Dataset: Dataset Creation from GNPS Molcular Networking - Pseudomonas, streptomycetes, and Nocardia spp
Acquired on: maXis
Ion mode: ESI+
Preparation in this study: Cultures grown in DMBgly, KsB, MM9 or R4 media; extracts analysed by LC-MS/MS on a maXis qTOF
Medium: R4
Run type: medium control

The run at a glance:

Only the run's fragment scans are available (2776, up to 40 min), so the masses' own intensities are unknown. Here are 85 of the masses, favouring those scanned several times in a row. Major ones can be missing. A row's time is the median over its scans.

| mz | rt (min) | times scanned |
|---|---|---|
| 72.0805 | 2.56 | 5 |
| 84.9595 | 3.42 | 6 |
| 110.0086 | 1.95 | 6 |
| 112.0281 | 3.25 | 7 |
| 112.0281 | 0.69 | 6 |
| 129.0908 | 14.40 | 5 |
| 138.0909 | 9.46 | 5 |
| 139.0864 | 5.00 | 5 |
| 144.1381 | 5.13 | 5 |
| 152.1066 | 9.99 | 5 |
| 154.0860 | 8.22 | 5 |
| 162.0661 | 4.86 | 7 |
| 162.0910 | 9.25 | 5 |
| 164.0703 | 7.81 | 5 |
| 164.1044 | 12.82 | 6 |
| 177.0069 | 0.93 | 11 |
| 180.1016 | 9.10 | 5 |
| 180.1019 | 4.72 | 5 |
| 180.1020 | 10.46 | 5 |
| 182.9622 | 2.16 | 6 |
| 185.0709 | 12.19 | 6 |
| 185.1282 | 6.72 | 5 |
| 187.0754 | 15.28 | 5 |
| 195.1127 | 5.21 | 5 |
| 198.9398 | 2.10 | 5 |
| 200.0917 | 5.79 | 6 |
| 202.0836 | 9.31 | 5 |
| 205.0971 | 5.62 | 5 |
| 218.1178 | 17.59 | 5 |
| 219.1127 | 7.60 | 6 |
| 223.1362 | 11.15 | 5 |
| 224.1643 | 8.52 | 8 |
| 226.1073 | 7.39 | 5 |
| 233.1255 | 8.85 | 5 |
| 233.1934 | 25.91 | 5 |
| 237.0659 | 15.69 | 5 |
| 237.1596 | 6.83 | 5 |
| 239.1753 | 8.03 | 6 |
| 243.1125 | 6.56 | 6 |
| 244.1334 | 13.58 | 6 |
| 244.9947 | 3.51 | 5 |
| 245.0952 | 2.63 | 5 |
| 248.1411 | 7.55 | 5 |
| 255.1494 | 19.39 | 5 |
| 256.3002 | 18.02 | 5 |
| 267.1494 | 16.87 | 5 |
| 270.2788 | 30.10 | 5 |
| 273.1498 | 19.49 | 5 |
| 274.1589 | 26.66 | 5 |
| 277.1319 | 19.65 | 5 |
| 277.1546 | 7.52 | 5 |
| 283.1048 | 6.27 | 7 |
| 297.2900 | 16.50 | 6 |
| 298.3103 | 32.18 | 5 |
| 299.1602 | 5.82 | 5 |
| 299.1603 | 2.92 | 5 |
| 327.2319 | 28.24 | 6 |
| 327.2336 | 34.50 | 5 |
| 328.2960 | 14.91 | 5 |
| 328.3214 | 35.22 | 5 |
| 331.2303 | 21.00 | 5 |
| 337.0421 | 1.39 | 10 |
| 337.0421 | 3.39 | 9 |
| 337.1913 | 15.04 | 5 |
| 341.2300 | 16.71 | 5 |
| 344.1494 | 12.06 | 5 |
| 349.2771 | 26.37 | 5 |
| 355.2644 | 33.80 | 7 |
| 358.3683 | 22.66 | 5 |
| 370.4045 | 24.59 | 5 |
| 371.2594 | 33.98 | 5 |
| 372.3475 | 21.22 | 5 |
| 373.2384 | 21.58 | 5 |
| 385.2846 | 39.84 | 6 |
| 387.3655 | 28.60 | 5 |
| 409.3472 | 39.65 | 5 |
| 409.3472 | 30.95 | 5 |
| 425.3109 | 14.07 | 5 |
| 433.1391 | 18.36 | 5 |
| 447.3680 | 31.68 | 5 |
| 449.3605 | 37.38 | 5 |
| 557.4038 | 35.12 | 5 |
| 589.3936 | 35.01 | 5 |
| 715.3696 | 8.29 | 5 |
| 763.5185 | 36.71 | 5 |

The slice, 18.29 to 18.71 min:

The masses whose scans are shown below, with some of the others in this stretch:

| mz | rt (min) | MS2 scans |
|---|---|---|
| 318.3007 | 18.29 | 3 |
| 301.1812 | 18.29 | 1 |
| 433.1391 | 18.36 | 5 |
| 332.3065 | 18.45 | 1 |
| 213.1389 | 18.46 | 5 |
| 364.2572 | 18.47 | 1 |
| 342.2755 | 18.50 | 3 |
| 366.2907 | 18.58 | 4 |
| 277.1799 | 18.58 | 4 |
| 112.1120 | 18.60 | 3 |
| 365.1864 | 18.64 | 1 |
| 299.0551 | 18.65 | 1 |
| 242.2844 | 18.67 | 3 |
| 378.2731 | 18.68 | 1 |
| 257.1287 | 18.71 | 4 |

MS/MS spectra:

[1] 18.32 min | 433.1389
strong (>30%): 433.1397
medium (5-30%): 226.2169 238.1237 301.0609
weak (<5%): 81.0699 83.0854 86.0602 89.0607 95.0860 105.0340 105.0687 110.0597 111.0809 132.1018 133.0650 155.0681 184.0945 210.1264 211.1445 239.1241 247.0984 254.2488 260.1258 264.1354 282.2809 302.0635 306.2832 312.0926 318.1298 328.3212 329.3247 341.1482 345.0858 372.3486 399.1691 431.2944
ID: Fragments with one fitting formula: 111.0809 C7H11O+, 95.0860 C7H11+, 89.0607 C4H9O2+, 86.0602 C4H8NO+, 83.0854 C6H11+, 81.0699 C6H9+.

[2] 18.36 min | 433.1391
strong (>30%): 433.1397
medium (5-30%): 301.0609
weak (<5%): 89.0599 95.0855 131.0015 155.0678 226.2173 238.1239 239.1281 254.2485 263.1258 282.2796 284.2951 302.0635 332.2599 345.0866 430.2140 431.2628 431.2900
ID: Fragments with one fitting formula: 95.0855 C7H11+, 89.0599 C4H9O2+.

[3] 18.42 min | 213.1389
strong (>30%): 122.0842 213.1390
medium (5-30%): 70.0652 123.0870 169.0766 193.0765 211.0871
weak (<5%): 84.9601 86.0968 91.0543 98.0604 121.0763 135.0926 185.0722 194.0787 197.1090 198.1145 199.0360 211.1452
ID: C14H17N2+; most likely C14H16N2 as [M+H]+. No structure assigned. Estimated probability 0.97.
Annotated peaks: 70.0652: C4H8N+; 86.0968: C5H12N+; 122.0842: C7H10N2+•; 135.0926: C8H11N2+ (loss of C6H6); 169.0766: C11H9N2+ (loss of C3H8); 213.1390: C14H17N2+ (precursor)
Chance of each structure for C14H16N2 [M+H]+: 0.16 6-methyl-2-(2-phenylethyl)pyridin-3-amine, Cc1ccc(N)c(CCc2ccccc2)n1; 0.03 4-methyl-2-(2-phenylethyl)pyridin-3-amine, Cc1ccnc(CCc2ccccc2)c1N; 0.81 none of these

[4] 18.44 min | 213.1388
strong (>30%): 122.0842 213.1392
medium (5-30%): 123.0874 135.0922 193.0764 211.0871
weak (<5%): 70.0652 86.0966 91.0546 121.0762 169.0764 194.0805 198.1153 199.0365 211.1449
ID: C14H17N2+; most likely C14H16N2 as [M+H]+. No structure assigned. Estimated probability 0.97.
Annotated peaks: 70.0652: C4H8N+; 86.0966: C5H12N+; 122.0842: C7H10N2+•; 135.0922: C8H11N2+ (loss of C6H6); 213.1392: C14H17N2+ (precursor)
Chance of each structure for C14H16N2 [M+H]+: 0.16 6-methyl-2-(2-phenylethyl)pyridin-3-amine, Cc1ccc(N)c(CCc2ccccc2)n1; 0.03 4-methyl-2-(2-phenylethyl)pyridin-3-amine, Cc1ccnc(CCc2ccccc2)c1N; 0.81 none of these

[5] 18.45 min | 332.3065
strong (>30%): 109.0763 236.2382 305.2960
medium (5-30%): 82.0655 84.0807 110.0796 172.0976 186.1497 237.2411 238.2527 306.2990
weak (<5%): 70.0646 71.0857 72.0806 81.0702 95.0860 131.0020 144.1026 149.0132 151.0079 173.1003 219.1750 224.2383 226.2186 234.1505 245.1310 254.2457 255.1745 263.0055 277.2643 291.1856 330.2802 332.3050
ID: Neutral losses: HCN to 305.2960. Fragments with one fitting formula: 109.0763 C6H9N2+, 84.0807 C5H10N+, 82.0655 C5H8N+. Candidate ion formulas, none certain: C21H38N3+ 0.26.

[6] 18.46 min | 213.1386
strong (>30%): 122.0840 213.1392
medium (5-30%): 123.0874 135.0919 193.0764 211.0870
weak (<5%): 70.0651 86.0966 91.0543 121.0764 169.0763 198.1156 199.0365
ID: C14H17N2+; most likely C14H16N2 as [M+H]+. No structure assigned. Estimated probability 0.97.
Annotated peaks: 70.0651: C4H8N+; 122.0840: C7H10N2+•; 135.0919: C8H11N2+ (loss of C6H6); 213.1392: C14H17N2+ (precursor)
Chance of each structure for C14H16N2 [M+H]+: 0.16 6-methyl-2-(2-phenylethyl)pyridin-3-amine, Cc1ccc(N)c(CCc2ccccc2)n1; 0.03 4-methyl-2-(2-phenylethyl)pyridin-3-amine, Cc1ccnc(CCc2ccccc2)c1N; 0.81 none of these

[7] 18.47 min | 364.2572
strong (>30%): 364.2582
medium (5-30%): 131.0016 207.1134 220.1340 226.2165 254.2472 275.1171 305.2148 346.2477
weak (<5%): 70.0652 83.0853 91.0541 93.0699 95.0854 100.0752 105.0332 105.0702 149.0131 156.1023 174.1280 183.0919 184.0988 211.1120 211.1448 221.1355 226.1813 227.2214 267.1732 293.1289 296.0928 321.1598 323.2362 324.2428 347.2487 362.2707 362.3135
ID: Neutral losses: H2O to 346.2477. Candidate ion formulas, none certain: C20H34N3O3+ 0.58. If right, neutral C20H33N3O3, [M+H]+. Under C20H34N3O3+: fragments: 346.2477 C20H32N3O2+, 254.2472 C16H32NO+, 226.2165 C14H28NO+, 226.1813 C13H24NO2+, 220.1340 C13H18NO2+, 211.1448 C11H19N2O2+, 207.1134 C11H15N2O2+, 183.0919 C12H11N2+, 174.1280 C12H16N+, 156.1023 C8H14NO2+, 105.0702 C8H9+, 105.0332 C7H5O+, 100.0752 C5H10NO+, 95.0854 C7H11+, 93.0699 C7H9+, 91.0541 C7H7+, 83.0853 C6H11+, 70.0652 C4H8N+.

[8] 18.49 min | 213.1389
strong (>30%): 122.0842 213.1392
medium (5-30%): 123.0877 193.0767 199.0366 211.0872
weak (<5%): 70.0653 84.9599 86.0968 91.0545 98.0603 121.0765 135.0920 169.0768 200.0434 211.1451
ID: C14H17N2+; most likely C14H16N2 as [M+H]+. No structure assigned. Estimated probability 0.97.
Annotated peaks: 70.0653: C4H8N+; 122.0842: C7H10N2+•; 135.0920: C8H11N2+ (loss of C6H6); 213.1392: C14H17N2+ (precursor)
Chance of each structure for C14H16N2 [M+H]+: 0.16 6-methyl-2-(2-phenylethyl)pyridin-3-amine, Cc1ccc(N)c(CCc2ccccc2)n1; 0.03 4-methyl-2-(2-phenylethyl)pyridin-3-amine, Cc1ccnc(CCc2ccccc2)c1N; 0.81 none of these

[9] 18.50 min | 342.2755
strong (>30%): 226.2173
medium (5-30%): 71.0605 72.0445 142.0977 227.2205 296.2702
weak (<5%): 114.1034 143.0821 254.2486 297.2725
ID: Neutral losses: CH2O2 to 296.2702. Candidate ion formulas, none certain: C18H36N3O3+ 0.85. If right, neutral C18H35N3O3, [M+H]+. Under C18H36N3O3+: peaks explained: 296.2702 C17H34N3O+, 226.2173 C14H28NO+, 143.0821 C6H11N2O2+, 142.0977 C6H12N3O+, 114.1034 C5H12N3+, 72.0445 C3H6NO+, 71.0605 C3H7N2+.

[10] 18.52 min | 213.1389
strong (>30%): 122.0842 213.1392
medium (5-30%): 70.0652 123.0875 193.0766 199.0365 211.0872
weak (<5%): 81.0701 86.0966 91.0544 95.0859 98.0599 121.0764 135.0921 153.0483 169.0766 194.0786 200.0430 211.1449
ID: C14H17N2+; most likely C14H16N2 as [M+H]+. No structure assigned. Estimated probability 0.96.
Annotated peaks: 70.0652: C4H8N+; 86.0966: C5H12N+; 95.0859: C7H11+; 122.0842: C7H10N2+•; 135.0921: C8H11N2+ (loss of C6H6); 213.1392: C14H17N2+ (precursor)
Chance of each structure for C14H16N2 [M+H]+: 0.16 6-methyl-2-(2-phenylethyl)pyridin-3-amine, Cc1ccc(N)c(CCc2ccccc2)n1; 0.03 4-methyl-2-(2-phenylethyl)pyridin-3-amine, Cc1ccnc(CCc2ccccc2)c1N; 0.81 none of these

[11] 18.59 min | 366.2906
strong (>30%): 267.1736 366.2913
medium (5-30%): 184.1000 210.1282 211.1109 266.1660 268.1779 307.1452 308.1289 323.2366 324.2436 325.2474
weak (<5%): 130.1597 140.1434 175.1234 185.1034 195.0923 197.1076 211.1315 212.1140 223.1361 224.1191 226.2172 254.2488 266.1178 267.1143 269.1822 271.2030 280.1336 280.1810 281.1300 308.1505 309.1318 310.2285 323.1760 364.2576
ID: Neutral losses: C3H6 to 324.2436. Fragments with one fitting formula: 140.1434 C9H18N+, 130.1597 C8H20N+. Candidate ion formulas, none certain: C24H36N3+ 0.21.

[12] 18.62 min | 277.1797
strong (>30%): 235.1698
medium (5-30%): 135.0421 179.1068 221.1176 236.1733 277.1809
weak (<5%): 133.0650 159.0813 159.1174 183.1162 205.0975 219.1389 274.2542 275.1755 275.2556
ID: C17H25O3+; most likely C17H24O3 as [M+H]+. No structure assigned. Estimated probability 0.83.
Annotated peaks: 179.1068: C11H15O2+ (loss of C6H10O); 219.1389: C14H19O2+ (loss of C3H6O); 221.1176: C13H17O3+ (loss of C4H8); 235.1698: C15H23O2+ (loss of C2H2O); 277.1809: C17H25O3+ (precursor)
Chance of each structure for C17H24O3 [M+H]+: 0.10 (2,6-ditert-butyl-4-formylphenyl) acetate, CC(=O)Oc1c(C(C)(C)C)cc(C=O)cc1C(C)(C)C; 0.04 (3,6-ditert-butyl-2-formylphenyl) acetate, CC(=O)Oc1c(C(C)(C)C)ccc(C(C)(C)C)c1C=O; 0.04 C=C1C(C2C(CCC(C)=O)C2(C)C)=CCC1OC(C)=O; 0.82 none of these

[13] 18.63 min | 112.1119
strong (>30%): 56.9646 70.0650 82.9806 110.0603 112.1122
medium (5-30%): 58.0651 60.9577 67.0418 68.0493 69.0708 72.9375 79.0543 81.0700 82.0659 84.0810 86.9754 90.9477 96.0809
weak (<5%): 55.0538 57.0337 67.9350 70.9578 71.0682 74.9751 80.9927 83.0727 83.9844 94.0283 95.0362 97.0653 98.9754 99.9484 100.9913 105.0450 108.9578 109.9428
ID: C7H14N+; most likely C7H13N as [M+H]+. No structure assigned. Much of the strong signal is not assigned to this ion.

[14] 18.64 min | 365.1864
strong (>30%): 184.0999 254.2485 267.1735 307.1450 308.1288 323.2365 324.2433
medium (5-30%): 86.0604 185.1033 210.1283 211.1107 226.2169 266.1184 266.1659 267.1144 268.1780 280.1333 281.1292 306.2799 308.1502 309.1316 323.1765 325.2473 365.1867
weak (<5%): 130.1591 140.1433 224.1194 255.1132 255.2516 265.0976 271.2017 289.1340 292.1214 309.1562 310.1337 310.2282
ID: C22H25N2O3+; most likely C22H24N2O3 as [M+H]+. No structure assigned. Estimated probability 0.80.
Annotated peaks: 86.0604: C4H8NO+; 184.0999: C12H12N2+•; 210.1283: C15H16N+; 265.0976: C16H13N2O2+; 266.1184: C17H16NO2+ (loss of C5H9NO); 266.1659: C19H22O+•; 267.1144: C16H15N2O2+ (loss of C6H10O); 267.1735: C19H23O+ (loss of C3H2N2O2); 280.1333: C18H18NO2+ (loss of C4H7NO); 281.1292: C17H17N2O2+ (loss of C5H8O); 307.1450: C19H19N2O2+ (loss of C3H6O); 308.1288: C19H18NO3+ (loss of C3H7N); 323.1765: C20H23N2O2+ (loss of C2H2O); 365.1867: C22H25N2O3+ (precursor)

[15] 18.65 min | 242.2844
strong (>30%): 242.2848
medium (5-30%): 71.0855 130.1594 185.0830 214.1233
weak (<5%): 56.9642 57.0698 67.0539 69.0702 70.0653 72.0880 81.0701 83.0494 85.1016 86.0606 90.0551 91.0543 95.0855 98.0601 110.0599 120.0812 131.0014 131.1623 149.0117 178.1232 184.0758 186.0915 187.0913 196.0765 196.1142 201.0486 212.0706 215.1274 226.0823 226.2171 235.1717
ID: Ion formula C16H36N+; adduct and structure open.

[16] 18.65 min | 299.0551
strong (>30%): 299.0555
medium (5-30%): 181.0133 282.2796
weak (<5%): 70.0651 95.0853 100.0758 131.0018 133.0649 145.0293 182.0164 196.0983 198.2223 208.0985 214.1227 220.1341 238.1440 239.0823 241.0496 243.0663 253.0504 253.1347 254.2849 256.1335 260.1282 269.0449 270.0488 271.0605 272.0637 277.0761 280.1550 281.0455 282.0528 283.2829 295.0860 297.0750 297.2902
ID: C16H11O6+; most likely C16H10O6 as [M+H]+. No structure assigned. Estimated probability 0.85.
Annotated peaks: 145.0293: C9H5O2+; 181.0133: C8H5O5+; 241.0496: C14H9O4+ (loss of C2H2O2); 243.0663: C14H11O4+ (loss of C2O2); 253.0504: C15H9O4+ (loss of CH2O2); 269.0449: C15H9O5+ (loss of CH2O); 271.0605: C15H11O5+ (loss of CO); 281.0455: C16H9O5+ (loss of H2O); 299.0555: C16H11O6+ (precursor)
Chance of each structure for C16H10O6 [M+H]+: 0.33 Irilone, O=c1c(-c2ccc(O)cc2)coc2cc3c(c(O)c12)OCO3; 0.23 Irisone B, O=c1c(-c2ccccc2O)coc2cc3c(c(O)c12)OCO3; 0.06 O=c1c(-c2cc3c(cc2O)OCO3)coc2cc(O)ccc12; 0.38 none of these

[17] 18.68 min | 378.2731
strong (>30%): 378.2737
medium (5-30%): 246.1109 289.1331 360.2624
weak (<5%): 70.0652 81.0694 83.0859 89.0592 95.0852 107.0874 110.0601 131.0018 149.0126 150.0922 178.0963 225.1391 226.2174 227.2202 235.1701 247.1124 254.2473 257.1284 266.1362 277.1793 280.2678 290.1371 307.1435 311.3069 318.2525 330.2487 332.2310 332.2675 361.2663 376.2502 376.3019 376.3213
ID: Neutral losses: H2O to 360.2624, C2H6O to 332.2310. Fragments with one fitting formula: 95.0852 C7H11+, 89.0592 C4H9O2+, 83.0859 C6H11+, 81.0694 C6H9+, 70.0652 C4H8N+.

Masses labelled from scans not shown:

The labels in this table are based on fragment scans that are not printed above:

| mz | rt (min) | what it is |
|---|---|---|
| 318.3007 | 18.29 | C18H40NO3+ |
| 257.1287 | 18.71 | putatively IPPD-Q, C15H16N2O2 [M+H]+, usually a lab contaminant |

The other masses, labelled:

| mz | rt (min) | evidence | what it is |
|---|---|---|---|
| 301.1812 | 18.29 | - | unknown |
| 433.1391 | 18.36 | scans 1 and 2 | unknown |
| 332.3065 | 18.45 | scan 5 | unknown |
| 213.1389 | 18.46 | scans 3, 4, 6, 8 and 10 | probably C14H16N2 [M+H]+ |
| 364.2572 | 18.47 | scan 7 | unknown |
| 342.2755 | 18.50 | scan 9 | unknown |
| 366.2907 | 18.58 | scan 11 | unknown |
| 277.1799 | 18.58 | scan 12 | probably C17H24O3 [M+H]+ |
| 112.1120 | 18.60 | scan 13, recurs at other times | probably C7H13N [M+H]+ (the spectrum may be mixed) (perhaps background, or a peak's tail) |
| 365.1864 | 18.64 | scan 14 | probably C22H24N2O3 [M+H]+ |
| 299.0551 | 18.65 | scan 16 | probably C16H10O6 [M+H]+ |
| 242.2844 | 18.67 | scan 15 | probably C16H36N+ |
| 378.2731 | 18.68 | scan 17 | unknown |